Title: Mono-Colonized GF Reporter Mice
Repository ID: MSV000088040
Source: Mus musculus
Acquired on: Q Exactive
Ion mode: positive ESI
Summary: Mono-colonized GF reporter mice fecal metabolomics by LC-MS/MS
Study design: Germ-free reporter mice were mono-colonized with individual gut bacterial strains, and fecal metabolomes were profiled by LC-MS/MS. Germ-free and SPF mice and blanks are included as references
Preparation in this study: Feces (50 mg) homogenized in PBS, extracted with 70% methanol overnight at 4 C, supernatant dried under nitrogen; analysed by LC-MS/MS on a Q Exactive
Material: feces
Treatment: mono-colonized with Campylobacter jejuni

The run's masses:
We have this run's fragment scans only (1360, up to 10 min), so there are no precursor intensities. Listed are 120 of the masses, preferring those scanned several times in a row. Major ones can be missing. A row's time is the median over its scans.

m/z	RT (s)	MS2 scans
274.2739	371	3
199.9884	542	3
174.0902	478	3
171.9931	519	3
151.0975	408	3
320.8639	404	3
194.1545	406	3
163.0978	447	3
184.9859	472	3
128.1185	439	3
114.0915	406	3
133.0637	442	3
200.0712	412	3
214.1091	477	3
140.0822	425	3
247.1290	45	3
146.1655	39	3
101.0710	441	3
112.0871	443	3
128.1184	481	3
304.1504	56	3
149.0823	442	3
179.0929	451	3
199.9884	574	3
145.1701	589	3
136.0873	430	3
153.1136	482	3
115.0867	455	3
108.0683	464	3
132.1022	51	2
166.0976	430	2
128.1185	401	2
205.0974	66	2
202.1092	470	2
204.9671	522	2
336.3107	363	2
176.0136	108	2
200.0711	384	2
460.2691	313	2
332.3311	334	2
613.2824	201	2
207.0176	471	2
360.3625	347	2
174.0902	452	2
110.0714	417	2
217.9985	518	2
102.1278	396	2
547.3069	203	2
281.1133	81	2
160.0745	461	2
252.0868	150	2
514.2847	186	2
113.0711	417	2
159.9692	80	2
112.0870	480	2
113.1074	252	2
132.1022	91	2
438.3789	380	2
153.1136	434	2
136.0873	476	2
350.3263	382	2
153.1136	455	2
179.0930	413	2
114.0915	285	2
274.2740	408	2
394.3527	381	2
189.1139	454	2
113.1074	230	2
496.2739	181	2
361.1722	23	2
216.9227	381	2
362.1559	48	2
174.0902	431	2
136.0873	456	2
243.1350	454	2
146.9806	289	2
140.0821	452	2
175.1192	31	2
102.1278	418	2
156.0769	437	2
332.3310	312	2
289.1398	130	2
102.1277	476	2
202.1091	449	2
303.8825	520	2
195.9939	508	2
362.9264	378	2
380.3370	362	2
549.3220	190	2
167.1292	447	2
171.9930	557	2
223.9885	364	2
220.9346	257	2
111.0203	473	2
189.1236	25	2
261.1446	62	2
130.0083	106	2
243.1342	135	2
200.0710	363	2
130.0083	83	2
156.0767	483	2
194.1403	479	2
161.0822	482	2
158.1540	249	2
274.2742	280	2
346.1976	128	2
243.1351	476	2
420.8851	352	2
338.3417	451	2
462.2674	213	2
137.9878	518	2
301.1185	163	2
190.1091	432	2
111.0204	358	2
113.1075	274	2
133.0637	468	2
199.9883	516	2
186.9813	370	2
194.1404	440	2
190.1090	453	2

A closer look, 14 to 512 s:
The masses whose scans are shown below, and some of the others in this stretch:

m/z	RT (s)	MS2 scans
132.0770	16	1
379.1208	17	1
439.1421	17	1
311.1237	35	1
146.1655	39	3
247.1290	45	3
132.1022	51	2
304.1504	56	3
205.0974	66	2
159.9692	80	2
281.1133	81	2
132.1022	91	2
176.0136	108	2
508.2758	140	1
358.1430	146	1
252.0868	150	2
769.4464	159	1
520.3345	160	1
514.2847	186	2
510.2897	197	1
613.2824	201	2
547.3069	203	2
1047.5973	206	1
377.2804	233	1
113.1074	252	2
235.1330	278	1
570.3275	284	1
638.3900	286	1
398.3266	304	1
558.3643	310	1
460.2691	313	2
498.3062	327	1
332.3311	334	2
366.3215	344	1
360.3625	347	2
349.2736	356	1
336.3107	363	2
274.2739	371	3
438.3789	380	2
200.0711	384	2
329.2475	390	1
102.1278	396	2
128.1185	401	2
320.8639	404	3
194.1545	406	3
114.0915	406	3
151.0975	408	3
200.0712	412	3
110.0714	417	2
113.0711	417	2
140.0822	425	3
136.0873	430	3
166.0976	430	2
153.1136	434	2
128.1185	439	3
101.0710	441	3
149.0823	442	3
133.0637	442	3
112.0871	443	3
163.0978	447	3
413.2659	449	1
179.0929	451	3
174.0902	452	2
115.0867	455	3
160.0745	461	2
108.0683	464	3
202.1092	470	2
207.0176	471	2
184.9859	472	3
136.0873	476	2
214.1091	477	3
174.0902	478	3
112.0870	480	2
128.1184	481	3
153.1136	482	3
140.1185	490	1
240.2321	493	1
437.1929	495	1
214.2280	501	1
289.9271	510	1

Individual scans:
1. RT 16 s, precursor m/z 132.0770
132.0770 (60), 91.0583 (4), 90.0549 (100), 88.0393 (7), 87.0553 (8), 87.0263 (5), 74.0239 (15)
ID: Likely Creatine, CN(CC(=O)O)C(=N)N (C4H9N3O2, [M+H]+). (p = 0.87). Class: Carboxylic acids and derivatives.
Peak formulas, by exact mass: 74.0239 C2H4NO2+ (loss of C2H6N2) | 87.0553 C3H7N2O+ (loss of CH3NO) | 88.0393 C3H6NO2+ (loss of CH4N2) | 90.0549 C3H8NO2+ (loss of CH2N2) | 132.0770 C4H10N3O2+ (precursor)
Ranked candidates for C4H9N3O2 [M+H]+: 87% Creatine, CN(CC(=O)O)C(=N)N | 13% none of these

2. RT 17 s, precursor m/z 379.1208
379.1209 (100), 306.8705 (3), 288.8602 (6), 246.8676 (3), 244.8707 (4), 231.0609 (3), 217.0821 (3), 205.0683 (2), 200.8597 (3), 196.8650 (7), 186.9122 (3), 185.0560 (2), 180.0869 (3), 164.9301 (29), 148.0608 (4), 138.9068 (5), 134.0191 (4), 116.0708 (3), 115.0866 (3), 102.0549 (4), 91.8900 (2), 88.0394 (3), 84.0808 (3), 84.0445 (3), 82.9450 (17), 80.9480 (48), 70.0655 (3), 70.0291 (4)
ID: Small ions: 148.0608 C5H10NO4+, 116.0708 C5H10NO2+, 115.0866 C5H11N2O+, 102.0549 C4H8NO2+, 88.0394 C3H6NO2+, 84.0808 C5H10N+, 84.0445 C4H6NO+, 70.0655 C4H8N+, 70.0291 C3H4NO+.

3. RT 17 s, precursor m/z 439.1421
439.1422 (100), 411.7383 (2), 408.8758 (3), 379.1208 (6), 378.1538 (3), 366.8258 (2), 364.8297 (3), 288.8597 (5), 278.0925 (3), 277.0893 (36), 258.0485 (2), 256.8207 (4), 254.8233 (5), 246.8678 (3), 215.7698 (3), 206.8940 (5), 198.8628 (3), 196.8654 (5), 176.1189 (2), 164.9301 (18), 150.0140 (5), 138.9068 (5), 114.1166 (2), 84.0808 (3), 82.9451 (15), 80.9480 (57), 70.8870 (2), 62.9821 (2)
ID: Likely formula C15H28O13 ([M+Na]+, ion C15H28NaO13+).

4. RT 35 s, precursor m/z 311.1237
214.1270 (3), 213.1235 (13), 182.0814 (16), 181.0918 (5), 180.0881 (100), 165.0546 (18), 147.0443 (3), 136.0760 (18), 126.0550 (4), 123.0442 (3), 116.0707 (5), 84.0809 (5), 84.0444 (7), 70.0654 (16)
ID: Likely Glutamyltyrosine, NC(CCC(=O)NC(Cc1ccc(O)cc1)C(=O)O)C(=O)O (C14H18N2O6, [M+H]+).

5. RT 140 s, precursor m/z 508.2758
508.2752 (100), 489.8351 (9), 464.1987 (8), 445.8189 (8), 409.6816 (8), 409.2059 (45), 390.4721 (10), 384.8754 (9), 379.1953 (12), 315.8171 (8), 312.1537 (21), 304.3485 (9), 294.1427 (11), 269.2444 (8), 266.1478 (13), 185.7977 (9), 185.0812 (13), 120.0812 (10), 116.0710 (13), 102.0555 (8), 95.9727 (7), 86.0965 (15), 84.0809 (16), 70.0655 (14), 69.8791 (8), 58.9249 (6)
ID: Likely formula C22H39N5O7 ([M+Na]+, ion C22H39N5NaO7+). This scan alone may not settle the call. (p = 0.71).
Peak formulas, by exact mass: 70.0655 C4H8N+ | 84.0809 C5H10N+ | 86.0965 C5H12N+ | 102.0555 C4H8NO2+ | 116.0710 C5H10NO2+ | 120.0812 C8H10N+ | 185.0812 C9H13O4+ | 266.1478 C11H21N3NaO3+ | 294.1427 C12H21N3NaO4+ | 312.1537 C12H23N3NaO5+ | 379.1953 C16H28N4NaO5+ | 409.2059 C17H30N4NaO6+ (loss of C5H9NO) | 508.2752 C22H39N5NaO7+ (precursor)

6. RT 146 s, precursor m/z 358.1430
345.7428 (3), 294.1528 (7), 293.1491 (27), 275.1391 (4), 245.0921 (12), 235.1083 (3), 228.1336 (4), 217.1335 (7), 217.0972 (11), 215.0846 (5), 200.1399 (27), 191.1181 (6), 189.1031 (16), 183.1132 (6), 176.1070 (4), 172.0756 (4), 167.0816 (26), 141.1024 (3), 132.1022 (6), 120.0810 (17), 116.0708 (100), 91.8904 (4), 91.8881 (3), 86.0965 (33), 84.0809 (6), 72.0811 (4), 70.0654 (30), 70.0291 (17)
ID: Best ion formula, uncertain: C15H24N3O5S+. (p = 0.58).
Peak formulas, by exact mass: 70.0291 C3H4NO+ | 70.0654 C4H8N+ | 72.0811 C4H10N+ | 84.0809 C5H10N+ | 86.0965 C5H12N+ | 116.0708 C5H10NO2+ | 120.0810 C8H10N+ | 132.1022 C6H14NO2+ | 167.0816 C8H11N2O2+ | 172.0756 C11H10NO+ | 176.1070 C11H14NO+ | 183.1132 C9H15N2O2+ | 189.1031 C11H13N2O+ | 191.1181 C11H15N2O+ | 200.1399 C9H18N3O2+ | 215.0846 C9H15N2O2S+ | 217.0972 C12H13N2O2+ | 217.1335 C13H17N2O+ | 245.0921 C13H13N2O3+ | 293.1491 C15H21N2O4+ (loss of H3NOS)
Ranked candidates for C15H23N3O5S [M+H]+: 12% CSCCC(NC(=O)C1CCC(=O)N1)C(=O)N1CCCC1C(=O)O (in silico) | 88% none of these

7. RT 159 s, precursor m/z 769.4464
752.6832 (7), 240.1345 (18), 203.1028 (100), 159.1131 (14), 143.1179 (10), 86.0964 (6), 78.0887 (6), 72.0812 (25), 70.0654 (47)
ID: Likely formula C35H60N8O11 ([M+H]+, ion C35H61N8O11+). (p = 0.88). Class: Polypeptides.
Peak formulas, by exact mass: 70.0654 C4H8N+ | 72.0812 C4H10N+ | 86.0964 C5H12N+ | 143.1179 C7H15N2O+ | 159.1131 C7H15N2O2+ | 203.1028 C8H15N2O4+ | 240.1345 C11H18N3O3+

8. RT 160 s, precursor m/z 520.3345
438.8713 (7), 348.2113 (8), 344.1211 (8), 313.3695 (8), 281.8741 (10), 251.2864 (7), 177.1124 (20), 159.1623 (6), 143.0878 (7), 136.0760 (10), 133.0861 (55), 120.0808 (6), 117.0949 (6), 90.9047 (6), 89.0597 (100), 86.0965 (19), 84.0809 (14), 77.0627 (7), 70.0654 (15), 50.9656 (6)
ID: Likely undecaethylene glycol, OCCOCCOCCOCCOCCOCCOCCOCCOCCOCCOCCO (C22H46O12, [M+NH4]+). (p = 0.77). Class: Organooxygen compounds.
Peak formulas, by exact mass: 89.0597 C4H9O2+ (*CCOCCO) | 133.0861 C6H13O3+ (*CCOCCOCCO) | 177.1124 C8H17O4+ (*CCOCCOCCOCCO)
Ranked candidates for C22H46O12 [M+NH4]+: 77% undecaethylene glycol, OCCOCCOCCOCCOCCOCCOCCOCCOCCOCCOCCO | 23% none of these

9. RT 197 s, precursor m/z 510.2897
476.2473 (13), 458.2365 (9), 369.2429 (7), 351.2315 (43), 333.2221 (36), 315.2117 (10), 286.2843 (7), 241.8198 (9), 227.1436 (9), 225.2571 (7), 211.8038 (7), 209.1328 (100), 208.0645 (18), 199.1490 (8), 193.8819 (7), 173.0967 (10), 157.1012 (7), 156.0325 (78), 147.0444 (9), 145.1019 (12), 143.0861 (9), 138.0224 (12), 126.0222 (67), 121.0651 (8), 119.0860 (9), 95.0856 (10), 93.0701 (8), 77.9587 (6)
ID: Small ions: 157.1012 C12H13+, 145.1019 C11H13+, 143.0861 C11H11+, 121.0651 C8H9O+, 119.0860 C9H11+, 95.0856 C7H11+, 93.0701 C7H9+. Tentative formulas, best first: C27H44NO6S+ 0.38.

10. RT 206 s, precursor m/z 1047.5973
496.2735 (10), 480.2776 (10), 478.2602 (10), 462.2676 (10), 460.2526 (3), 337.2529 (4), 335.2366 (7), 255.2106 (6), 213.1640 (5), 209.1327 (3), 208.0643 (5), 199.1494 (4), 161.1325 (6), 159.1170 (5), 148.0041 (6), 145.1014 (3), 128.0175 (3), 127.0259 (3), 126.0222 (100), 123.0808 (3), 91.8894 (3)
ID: Small ions: 161.1325 C12H17+, 159.1170 C12H15+.

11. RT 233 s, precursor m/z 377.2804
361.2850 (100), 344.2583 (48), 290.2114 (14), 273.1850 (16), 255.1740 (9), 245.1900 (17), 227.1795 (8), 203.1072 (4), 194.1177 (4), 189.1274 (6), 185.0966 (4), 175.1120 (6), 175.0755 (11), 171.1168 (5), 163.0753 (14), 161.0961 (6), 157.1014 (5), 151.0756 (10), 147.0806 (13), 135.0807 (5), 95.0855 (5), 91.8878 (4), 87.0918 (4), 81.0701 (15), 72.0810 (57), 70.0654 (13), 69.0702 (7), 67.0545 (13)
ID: Ion formula C22H37N2O3+; adduct and structure open. (p = 0.92).
Peak formulas, by exact mass: 67.0545 C5H7+ | 69.0702 C5H9+ | 70.0654 C4H8N+ | 72.0810 C4H10N+ | 81.0701 C6H9+ | 87.0918 C4H11N2+ | 95.0855 C7H11+ | 135.0807 C9H11O+ | 147.0806 C10H11O+ | 151.0756 C9H11O2+ | 157.1014 C12H13+ | 161.0961 C11H13O+ | 163.0753 C10H11O2+ | 171.1168 C13H15+ | 175.0755 C11H11O2+ | 175.1120 C12H15O+ | 185.0966 C13H13O+ | 189.1274 C13H17O+ | 194.1177 C11H16NO2+ | 203.1072 C13H15O2+ | 227.1795 C17H23+ | 245.1900 C17H25O+ | 273.1850 C18H25O2+ | 290.2114 C18H28NO2+ (loss of C4H9NO)

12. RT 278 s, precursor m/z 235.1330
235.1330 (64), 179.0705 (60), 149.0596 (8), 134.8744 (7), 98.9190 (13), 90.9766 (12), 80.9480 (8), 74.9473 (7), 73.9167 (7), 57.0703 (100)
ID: Ion formula C14H19O3+; adduct and structure open. (p = 1.00).
Peak formulas, by exact mass: 57.0703 C4H9+ | 149.0596 C9H9O2+ (loss of C5H10O) | 179.0705 C10H11O3+ (loss of C4H8) | 235.1330 C14H19O3+ (precursor)

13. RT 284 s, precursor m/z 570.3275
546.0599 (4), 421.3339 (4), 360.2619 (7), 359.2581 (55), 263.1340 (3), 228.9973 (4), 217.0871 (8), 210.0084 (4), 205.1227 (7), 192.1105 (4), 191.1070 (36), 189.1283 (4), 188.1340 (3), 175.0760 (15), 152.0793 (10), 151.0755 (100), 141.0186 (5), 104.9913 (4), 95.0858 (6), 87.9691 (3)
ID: Likely formula C29H44O10 ([M+NH4]+, ion C29H48NO10+). (p = 0.95).
Peak formulas, by exact mass: 95.0858 C7H11+ | 141.0186 C6H5O4+ | 151.0755 C9H11O2+ | 175.0760 C11H11O2+ | 191.1070 C12H15O2+ | 205.1227 C13H17O2+ | 217.0871 C13H13O3+ | 359.2581 C23H35O3+

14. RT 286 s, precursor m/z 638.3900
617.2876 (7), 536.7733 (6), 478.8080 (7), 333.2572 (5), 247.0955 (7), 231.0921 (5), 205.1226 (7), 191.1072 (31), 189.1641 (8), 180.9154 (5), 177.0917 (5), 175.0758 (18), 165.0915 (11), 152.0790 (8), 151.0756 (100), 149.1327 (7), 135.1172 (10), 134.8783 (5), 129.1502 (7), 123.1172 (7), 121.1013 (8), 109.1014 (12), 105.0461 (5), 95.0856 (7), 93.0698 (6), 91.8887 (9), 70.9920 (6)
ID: Likely formula C34H52O10 ([M+NH4]+, ion C34H56NO10+). (p = 0.93). Class: Prenol lipids.
Peak formulas, by exact mass: 93.0698 C7H9+ | 95.0856 C7H11+ | 109.1014 C8H13+ | 121.1013 C9H13+ | 123.1172 C9H15+ | 135.1172 C10H15+ | 149.1327 C11H17+ | 151.0756 C9H11O2+ | 165.0915 C10H13O2+ | 175.0758 C11H11O2+ | 177.0917 C11H13O2+ | 189.1641 C14H21+ | 191.1072 C12H15O2+ | 205.1226 C13H17O2+ | 333.2572 C25H33+

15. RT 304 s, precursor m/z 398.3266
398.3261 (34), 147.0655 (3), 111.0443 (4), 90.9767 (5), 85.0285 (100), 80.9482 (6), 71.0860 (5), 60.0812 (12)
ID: Probably CAR 16:1, C23H44NO4, as [M]+. (p = 0.83).
Peak formulas, by exact mass: 60.0812 C3H10N+ | 71.0860 C5H11+ | 85.0285 C4H5O2+ | 111.0443 C6H7O2+ | 398.3261 C23H44NO4+ (precursor)

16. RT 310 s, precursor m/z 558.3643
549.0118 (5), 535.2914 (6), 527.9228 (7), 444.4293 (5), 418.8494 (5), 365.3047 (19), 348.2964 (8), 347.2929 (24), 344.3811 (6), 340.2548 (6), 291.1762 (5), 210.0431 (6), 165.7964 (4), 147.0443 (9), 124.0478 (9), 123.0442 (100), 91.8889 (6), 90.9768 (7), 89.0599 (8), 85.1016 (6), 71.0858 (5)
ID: Best ion formula, uncertain: C29H52NO9+. This scan alone may not settle the call. (p = 0.73).
Peak formulas, by exact mass: 71.0858 C5H11+ | 85.1016 C6H13+ | 89.0599 C4H9O2+ | 123.0442 C7H7O2+ | 147.0443 C9H7O2+ | 365.3047 C23H41O3+

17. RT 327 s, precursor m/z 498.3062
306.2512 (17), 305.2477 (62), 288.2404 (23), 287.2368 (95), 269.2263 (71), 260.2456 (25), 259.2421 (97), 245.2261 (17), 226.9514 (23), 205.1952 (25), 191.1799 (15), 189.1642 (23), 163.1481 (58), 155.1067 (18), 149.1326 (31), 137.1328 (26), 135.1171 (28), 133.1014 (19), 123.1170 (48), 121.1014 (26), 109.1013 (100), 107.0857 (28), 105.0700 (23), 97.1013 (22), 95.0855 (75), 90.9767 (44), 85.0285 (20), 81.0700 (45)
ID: Likely formula C26H40O8 ([M+NH4]+, ion C26H44NO8+). (p = 0.93).
Peak formulas, by exact mass: 81.0700 C6H9+ | 85.0285 C4H5O2+ | 95.0855 C7H11+ | 97.1013 C7H13+ | 105.0700 C8H9+ | 107.0857 C8H11+ | 109.1013 C8H13+ | 121.1014 C9H13+ | 123.1170 C9H15+ | 133.1014 C10H13+ | 135.1171 C10H15+ | 137.1328 C10H17+ | 149.1326 C11H17+ | 155.1067 C9H15O2+ | 163.1481 C12H19+ | 189.1642 C14H21+ | 191.1799 C14H23+ | 205.1952 C15H25+ | 245.2261 C18H29+ | 259.2421 C19H31+ | 269.2263 C20H29+ | 287.2368 C20H31O+ | 305.2477 C20H33O2+

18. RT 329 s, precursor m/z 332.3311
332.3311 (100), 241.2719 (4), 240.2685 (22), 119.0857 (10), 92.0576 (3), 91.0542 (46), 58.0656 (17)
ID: Ion formula C23H42N+; adduct and structure open. (p = 1.00). Class: Benzene and substituted derivatives.
Peak formulas, by exact mass: 58.0656 C3H8N+ | 91.0542 C7H7+ | 119.0857 C9H11+ | 240.2685 C16H34N+ (loss of C7H8) | 332.3311 C23H42N+ (precursor)

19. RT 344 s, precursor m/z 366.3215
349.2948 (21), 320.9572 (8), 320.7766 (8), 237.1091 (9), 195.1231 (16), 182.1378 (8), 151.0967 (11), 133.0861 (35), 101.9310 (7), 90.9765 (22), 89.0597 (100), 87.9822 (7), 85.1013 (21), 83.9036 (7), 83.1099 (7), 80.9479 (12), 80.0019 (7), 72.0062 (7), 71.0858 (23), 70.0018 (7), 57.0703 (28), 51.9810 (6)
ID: Likely formula C19H40O5 ([M+NH4]+, ion C19H44NO5+). (p = 0.93). Class: Organooxygen compounds. This scan alone may not settle the call.
Peak formulas, by exact mass: 57.0703 C4H9+ | 71.0858 C5H11+ | 85.1013 C6H13+ | 151.0967 C6H15O4+ | 195.1231 C8H19O5+ | 349.2948 C19H41O5+ (loss of NH3)
Ranked candidates for C19H40O5 [M+NH4]+: 45% 2-[2-[2-(2-undecoxyethoxy)ethoxy]ethoxy]ethanol, CCCCCCCCCCCOCCOCCOCCOCCO | 4% 2-[2-[2-[2-(9-methyldecoxy)ethoxy]ethoxy]ethoxy]ethanol, CC(C)CCCCCCCCOCCOCCOCCOCCO | 51% none of these

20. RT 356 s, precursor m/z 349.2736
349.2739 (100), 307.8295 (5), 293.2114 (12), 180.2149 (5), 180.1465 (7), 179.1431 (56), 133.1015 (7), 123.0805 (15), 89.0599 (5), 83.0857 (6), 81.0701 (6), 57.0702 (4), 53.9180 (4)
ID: Likely formula C22H36O3 ([M+H]+, ion C22H37O3+). (p = 0.91).
Peak formulas, by exact mass: 57.0702 C4H9+ | 81.0701 C6H9+ | 83.0857 C6H11+ | 123.0805 C8H11O+ | 133.1015 C10H13+ | 179.1431 C12H19O+ | 293.2114 C18H29O3+ (loss of C4H8) | 349.2739 C22H37O3+ (precursor)
Ranked candidates for C22H36O3 [M+H]+: 50% 12,15-Epoxy-13,14-dimethyleicosa-10,12,14-trienoic acid, CCCCCc1oc(C=CCCCCCCCCC(=O)O)c(C)c1C | 4% 10-(4-octylfuran-3-yl)dec-8-enoic acid, CCCCCCCCc1cocc1CC=CCCCCCCC(=O)O | 46% none of these

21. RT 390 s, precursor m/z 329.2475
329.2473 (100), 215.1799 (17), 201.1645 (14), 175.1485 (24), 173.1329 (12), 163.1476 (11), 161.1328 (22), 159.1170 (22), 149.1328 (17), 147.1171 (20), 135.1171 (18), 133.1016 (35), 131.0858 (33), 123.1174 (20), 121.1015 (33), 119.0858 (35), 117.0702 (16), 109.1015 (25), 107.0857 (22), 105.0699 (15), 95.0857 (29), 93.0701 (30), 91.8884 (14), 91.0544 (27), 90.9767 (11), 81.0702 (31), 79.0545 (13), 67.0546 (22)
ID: Ion formula C22H33O2+; adduct and structure open. (p = 1.00). Class: Fatty Acyls.
Peak formulas, by exact mass: 67.0546 C5H7+ | 79.0545 C6H7+ | 81.0702 C6H9+ | 91.0544 C7H7+ | 93.0701 C7H9+ | 95.0857 C7H11+ | 105.0699 C8H9+ | 107.0857 C8H11+ | 109.1015 C8H13+ | 117.0702 C9H9+ | 119.0858 C9H11+ | 121.1015 C9H13+ | 123.1174 C9H15+ | 131.0858 C10H11+ | 133.1016 C10H13+ | 135.1171 C10H15+ | 147.1171 C11H15+ | 149.1328 C11H17+ | 159.1170 C12H15+ | 161.1328 C12H17+ | 163.1476 C12H19+ | 173.1329 C13H17+ | 175.1485 C13H19+ | 201.1645 C15H21+ | 215.1799 C16H23+ | 329.2473 C22H33O2+ (precursor)

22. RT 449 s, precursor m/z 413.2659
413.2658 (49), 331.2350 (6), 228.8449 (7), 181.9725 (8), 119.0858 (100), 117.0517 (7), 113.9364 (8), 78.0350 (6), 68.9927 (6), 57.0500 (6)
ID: Likely formula C24H38O4 ([M+Na]+, ion C24H38NaO4+). (p = 0.83). Class: Benzene and substituted derivatives. This scan alone may not settle the call.
Peak formulas, by exact mass: 119.0858 C9H11+ | 413.2658 C24H38NaO4+ (precursor)

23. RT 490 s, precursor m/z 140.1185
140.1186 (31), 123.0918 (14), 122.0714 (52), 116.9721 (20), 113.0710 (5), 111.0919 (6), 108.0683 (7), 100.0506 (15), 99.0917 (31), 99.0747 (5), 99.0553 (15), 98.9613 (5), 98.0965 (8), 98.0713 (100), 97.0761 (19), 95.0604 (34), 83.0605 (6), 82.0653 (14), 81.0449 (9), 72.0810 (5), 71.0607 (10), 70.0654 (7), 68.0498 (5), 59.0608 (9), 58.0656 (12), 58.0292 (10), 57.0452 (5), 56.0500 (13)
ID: Ion formula C7H14N3+; adduct and structure open. (p = 0.97).
Peak formulas, by exact mass: 56.0500 C3H6N+ (loss of C4H8N2) | 57.0452 C2H5N2+ (loss of C5H9N) | 58.0656 C3H8N+ (loss of C4H6N2) | 59.0608 C2H7N2+ (loss of C5H7N) | 68.0498 C4H6N+ (loss of C3H8N2) | 70.0654 C4H8N+ (loss of C3H6N2) | 71.0607 C3H7N2+ (loss of C4H7N) | 72.0810 C4H10N+ (loss of C3H4N2) | 81.0449 C4H5N2+ (loss of C3H9N) | 82.0653 C5H8N+ (loss of C2H6N2) | 83.0605 C4H7N2+ (loss of C3H7N) | 95.0604 C5H7N2+ (loss of C2H7N) | 97.0761 C5H9N2+ (loss of C2H5N) | 98.0713 C4H8N3+ (loss of C3H6) | 98.0965 C6H12N+ (loss of CH2N2) | 99.0917 C5H11N2+ (loss of C2H3N) | 111.0919 C6H11N2+ (loss of CH3N) | 123.0918 C7H11N2+ (loss of NH3) | 140.1186 C7H14N3+ (precursor)

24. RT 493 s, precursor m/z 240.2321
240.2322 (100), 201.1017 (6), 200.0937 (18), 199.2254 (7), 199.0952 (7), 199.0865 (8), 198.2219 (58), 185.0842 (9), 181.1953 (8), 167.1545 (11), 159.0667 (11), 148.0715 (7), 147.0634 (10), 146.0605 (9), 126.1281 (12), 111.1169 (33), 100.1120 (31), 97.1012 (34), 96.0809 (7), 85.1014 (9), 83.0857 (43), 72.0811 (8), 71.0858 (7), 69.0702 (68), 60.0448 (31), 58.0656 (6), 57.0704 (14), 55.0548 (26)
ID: Ion formula C15H30NO+; adduct and structure open. (p = 1.00).
Peak formulas, by exact mass: 55.0548 C4H7+ | 57.0704 C4H9+ | 58.0656 C3H8N+ | 60.0448 C2H6NO+ | 69.0702 C5H9+ | 71.0858 C5H11+ | 72.0811 C4H10N+ | 83.0857 C6H11+ | 85.1014 C6H13+ | 96.0809 C6H10N+ | 97.1012 C7H13+ | 100.1120 C6H14N+ | 111.1169 C8H15+ | 126.1281 C8H16N+ | 181.1953 C13H25+ (loss of C2H5NO) | 198.2219 C13H28N+ (loss of C2H2O) | 240.2322 C15H30NO+ (precursor)

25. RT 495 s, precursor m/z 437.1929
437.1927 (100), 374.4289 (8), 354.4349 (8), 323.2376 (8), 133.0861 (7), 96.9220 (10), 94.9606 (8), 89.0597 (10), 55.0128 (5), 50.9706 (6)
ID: Best ion formula, uncertain: C24H30NaO6+. This scan alone may not settle the call.

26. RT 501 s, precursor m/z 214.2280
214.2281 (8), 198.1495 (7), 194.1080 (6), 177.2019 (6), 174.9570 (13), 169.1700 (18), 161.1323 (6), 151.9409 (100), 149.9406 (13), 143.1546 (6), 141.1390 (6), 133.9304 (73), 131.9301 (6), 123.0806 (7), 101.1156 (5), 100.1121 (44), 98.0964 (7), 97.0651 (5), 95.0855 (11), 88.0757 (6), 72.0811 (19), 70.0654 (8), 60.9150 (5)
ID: Best ion formula, uncertain: C12H28N3+. Some main peaks are unassigned, so the spectrum may be mixed.

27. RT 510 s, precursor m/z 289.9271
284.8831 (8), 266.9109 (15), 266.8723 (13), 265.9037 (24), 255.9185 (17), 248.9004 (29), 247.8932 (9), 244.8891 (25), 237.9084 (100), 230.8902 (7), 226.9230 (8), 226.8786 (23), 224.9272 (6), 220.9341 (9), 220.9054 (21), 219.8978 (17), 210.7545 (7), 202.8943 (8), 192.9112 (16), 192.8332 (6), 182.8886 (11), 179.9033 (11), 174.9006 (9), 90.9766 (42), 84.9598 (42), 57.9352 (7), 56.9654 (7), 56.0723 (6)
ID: Reads as inorganic or metal-containing ion. (p = 0.80)

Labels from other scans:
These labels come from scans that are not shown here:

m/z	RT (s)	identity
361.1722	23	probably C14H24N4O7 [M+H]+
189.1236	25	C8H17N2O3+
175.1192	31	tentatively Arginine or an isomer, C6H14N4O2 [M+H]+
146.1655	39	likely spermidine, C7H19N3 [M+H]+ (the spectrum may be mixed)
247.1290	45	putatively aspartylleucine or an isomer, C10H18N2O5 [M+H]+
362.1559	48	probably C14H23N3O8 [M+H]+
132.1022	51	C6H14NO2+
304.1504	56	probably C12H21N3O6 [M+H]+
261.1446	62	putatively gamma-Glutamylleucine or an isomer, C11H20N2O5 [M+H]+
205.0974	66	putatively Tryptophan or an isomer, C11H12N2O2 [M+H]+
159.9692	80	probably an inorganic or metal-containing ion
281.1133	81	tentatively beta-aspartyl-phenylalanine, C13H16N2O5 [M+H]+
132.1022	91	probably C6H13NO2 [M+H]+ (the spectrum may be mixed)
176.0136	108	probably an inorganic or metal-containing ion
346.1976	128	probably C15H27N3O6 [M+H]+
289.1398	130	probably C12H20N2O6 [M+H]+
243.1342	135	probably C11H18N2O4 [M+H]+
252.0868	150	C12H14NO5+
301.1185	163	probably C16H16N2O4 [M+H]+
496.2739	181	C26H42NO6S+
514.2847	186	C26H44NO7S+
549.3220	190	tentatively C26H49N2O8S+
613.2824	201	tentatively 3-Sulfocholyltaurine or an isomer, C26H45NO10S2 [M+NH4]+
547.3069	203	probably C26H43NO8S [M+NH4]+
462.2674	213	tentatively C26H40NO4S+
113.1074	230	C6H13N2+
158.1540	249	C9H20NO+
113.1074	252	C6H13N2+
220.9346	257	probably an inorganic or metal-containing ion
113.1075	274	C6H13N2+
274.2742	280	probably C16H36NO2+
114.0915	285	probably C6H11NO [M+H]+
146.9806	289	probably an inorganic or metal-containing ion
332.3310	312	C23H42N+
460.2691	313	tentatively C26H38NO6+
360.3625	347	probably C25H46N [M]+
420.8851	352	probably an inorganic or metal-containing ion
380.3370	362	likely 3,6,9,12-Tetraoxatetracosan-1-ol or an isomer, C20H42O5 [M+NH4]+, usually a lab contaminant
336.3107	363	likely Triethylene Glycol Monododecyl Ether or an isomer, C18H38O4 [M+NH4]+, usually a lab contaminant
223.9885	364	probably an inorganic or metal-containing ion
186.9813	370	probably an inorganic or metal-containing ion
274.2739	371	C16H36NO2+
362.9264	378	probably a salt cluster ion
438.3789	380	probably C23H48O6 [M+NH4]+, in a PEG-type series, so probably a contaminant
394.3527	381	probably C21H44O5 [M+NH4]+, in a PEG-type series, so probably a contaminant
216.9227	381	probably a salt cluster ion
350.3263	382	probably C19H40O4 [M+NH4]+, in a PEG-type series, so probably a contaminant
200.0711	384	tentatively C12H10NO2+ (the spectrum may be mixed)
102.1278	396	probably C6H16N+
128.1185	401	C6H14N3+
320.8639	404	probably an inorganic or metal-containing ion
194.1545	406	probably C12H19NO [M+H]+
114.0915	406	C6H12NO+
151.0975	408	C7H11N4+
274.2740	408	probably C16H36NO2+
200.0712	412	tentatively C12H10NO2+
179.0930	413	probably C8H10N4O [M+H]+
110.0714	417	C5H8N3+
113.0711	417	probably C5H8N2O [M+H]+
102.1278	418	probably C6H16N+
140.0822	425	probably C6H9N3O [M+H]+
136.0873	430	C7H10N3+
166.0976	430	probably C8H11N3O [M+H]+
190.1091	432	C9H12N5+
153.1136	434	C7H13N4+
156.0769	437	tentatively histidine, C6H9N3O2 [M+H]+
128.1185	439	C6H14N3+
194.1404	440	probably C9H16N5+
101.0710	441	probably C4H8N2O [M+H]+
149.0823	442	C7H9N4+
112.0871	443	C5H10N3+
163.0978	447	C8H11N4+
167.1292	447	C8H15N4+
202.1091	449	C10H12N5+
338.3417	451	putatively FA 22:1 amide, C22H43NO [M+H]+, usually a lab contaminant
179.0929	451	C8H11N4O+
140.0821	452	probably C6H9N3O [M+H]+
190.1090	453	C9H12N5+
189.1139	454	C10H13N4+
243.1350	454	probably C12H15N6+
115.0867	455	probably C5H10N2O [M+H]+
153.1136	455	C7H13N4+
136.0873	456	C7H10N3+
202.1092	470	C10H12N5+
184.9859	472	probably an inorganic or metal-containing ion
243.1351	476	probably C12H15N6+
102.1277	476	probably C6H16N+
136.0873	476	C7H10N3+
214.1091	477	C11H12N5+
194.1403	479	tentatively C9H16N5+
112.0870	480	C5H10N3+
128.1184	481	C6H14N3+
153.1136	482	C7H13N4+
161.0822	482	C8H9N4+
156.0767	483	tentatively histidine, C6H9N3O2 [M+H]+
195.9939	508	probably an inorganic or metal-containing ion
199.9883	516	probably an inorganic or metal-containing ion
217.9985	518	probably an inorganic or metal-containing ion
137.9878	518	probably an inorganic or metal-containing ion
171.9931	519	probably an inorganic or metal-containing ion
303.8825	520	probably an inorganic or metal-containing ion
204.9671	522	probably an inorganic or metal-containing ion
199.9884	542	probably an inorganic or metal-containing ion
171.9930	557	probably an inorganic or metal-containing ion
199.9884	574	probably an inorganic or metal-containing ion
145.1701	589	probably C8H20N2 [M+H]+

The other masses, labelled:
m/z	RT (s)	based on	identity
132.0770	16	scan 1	likely Creatine, C4H9N3O2 [M+H]+
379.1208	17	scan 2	unknown
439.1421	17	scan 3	probably C15H28O13 [M+Na]+
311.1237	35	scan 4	likely Glutamyltyrosine, C14H18N2O6 [M+H]+
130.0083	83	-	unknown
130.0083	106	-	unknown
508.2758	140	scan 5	probably C22H39N5O7 [M+Na]+
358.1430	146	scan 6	tentatively C15H24N3O5S+
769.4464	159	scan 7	probably C35H60N8O11 [M+H]+
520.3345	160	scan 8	likely undecaethylene glycol, C22H46O12 [M+NH4]+, usually a lab contaminant
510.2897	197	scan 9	unknown
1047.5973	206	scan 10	unknown
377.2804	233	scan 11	C22H37N2O3+
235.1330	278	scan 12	C14H19O3+
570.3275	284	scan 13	probably C29H44O10 [M+NH4]+
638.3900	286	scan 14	probably C34H52O10 [M+NH4]+
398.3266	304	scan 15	likely CAR 16:1, C23H44NO4 [M]+
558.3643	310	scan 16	tentatively C29H52NO9+
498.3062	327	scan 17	probably C26H40O8 [M+NH4]+
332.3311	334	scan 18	C23H42N+
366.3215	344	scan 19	probably C19H40O5 [M+NH4]+
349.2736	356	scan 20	probably C22H36O3 [M+H]+
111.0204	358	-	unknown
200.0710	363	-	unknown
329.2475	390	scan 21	C22H33O2+
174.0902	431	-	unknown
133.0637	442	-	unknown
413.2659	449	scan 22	probably C24H38O4 [M+Na]+
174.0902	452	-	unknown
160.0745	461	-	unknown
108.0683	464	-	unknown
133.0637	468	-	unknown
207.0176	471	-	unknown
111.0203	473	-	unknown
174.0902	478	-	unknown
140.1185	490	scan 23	C7H14N3+
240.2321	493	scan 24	C15H30NO+
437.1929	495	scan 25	tentatively C24H30NaO6+
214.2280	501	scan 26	tentatively C12H28N3+ (the spectrum may be mixed)
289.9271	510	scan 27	probably an inorganic or metal-containing ion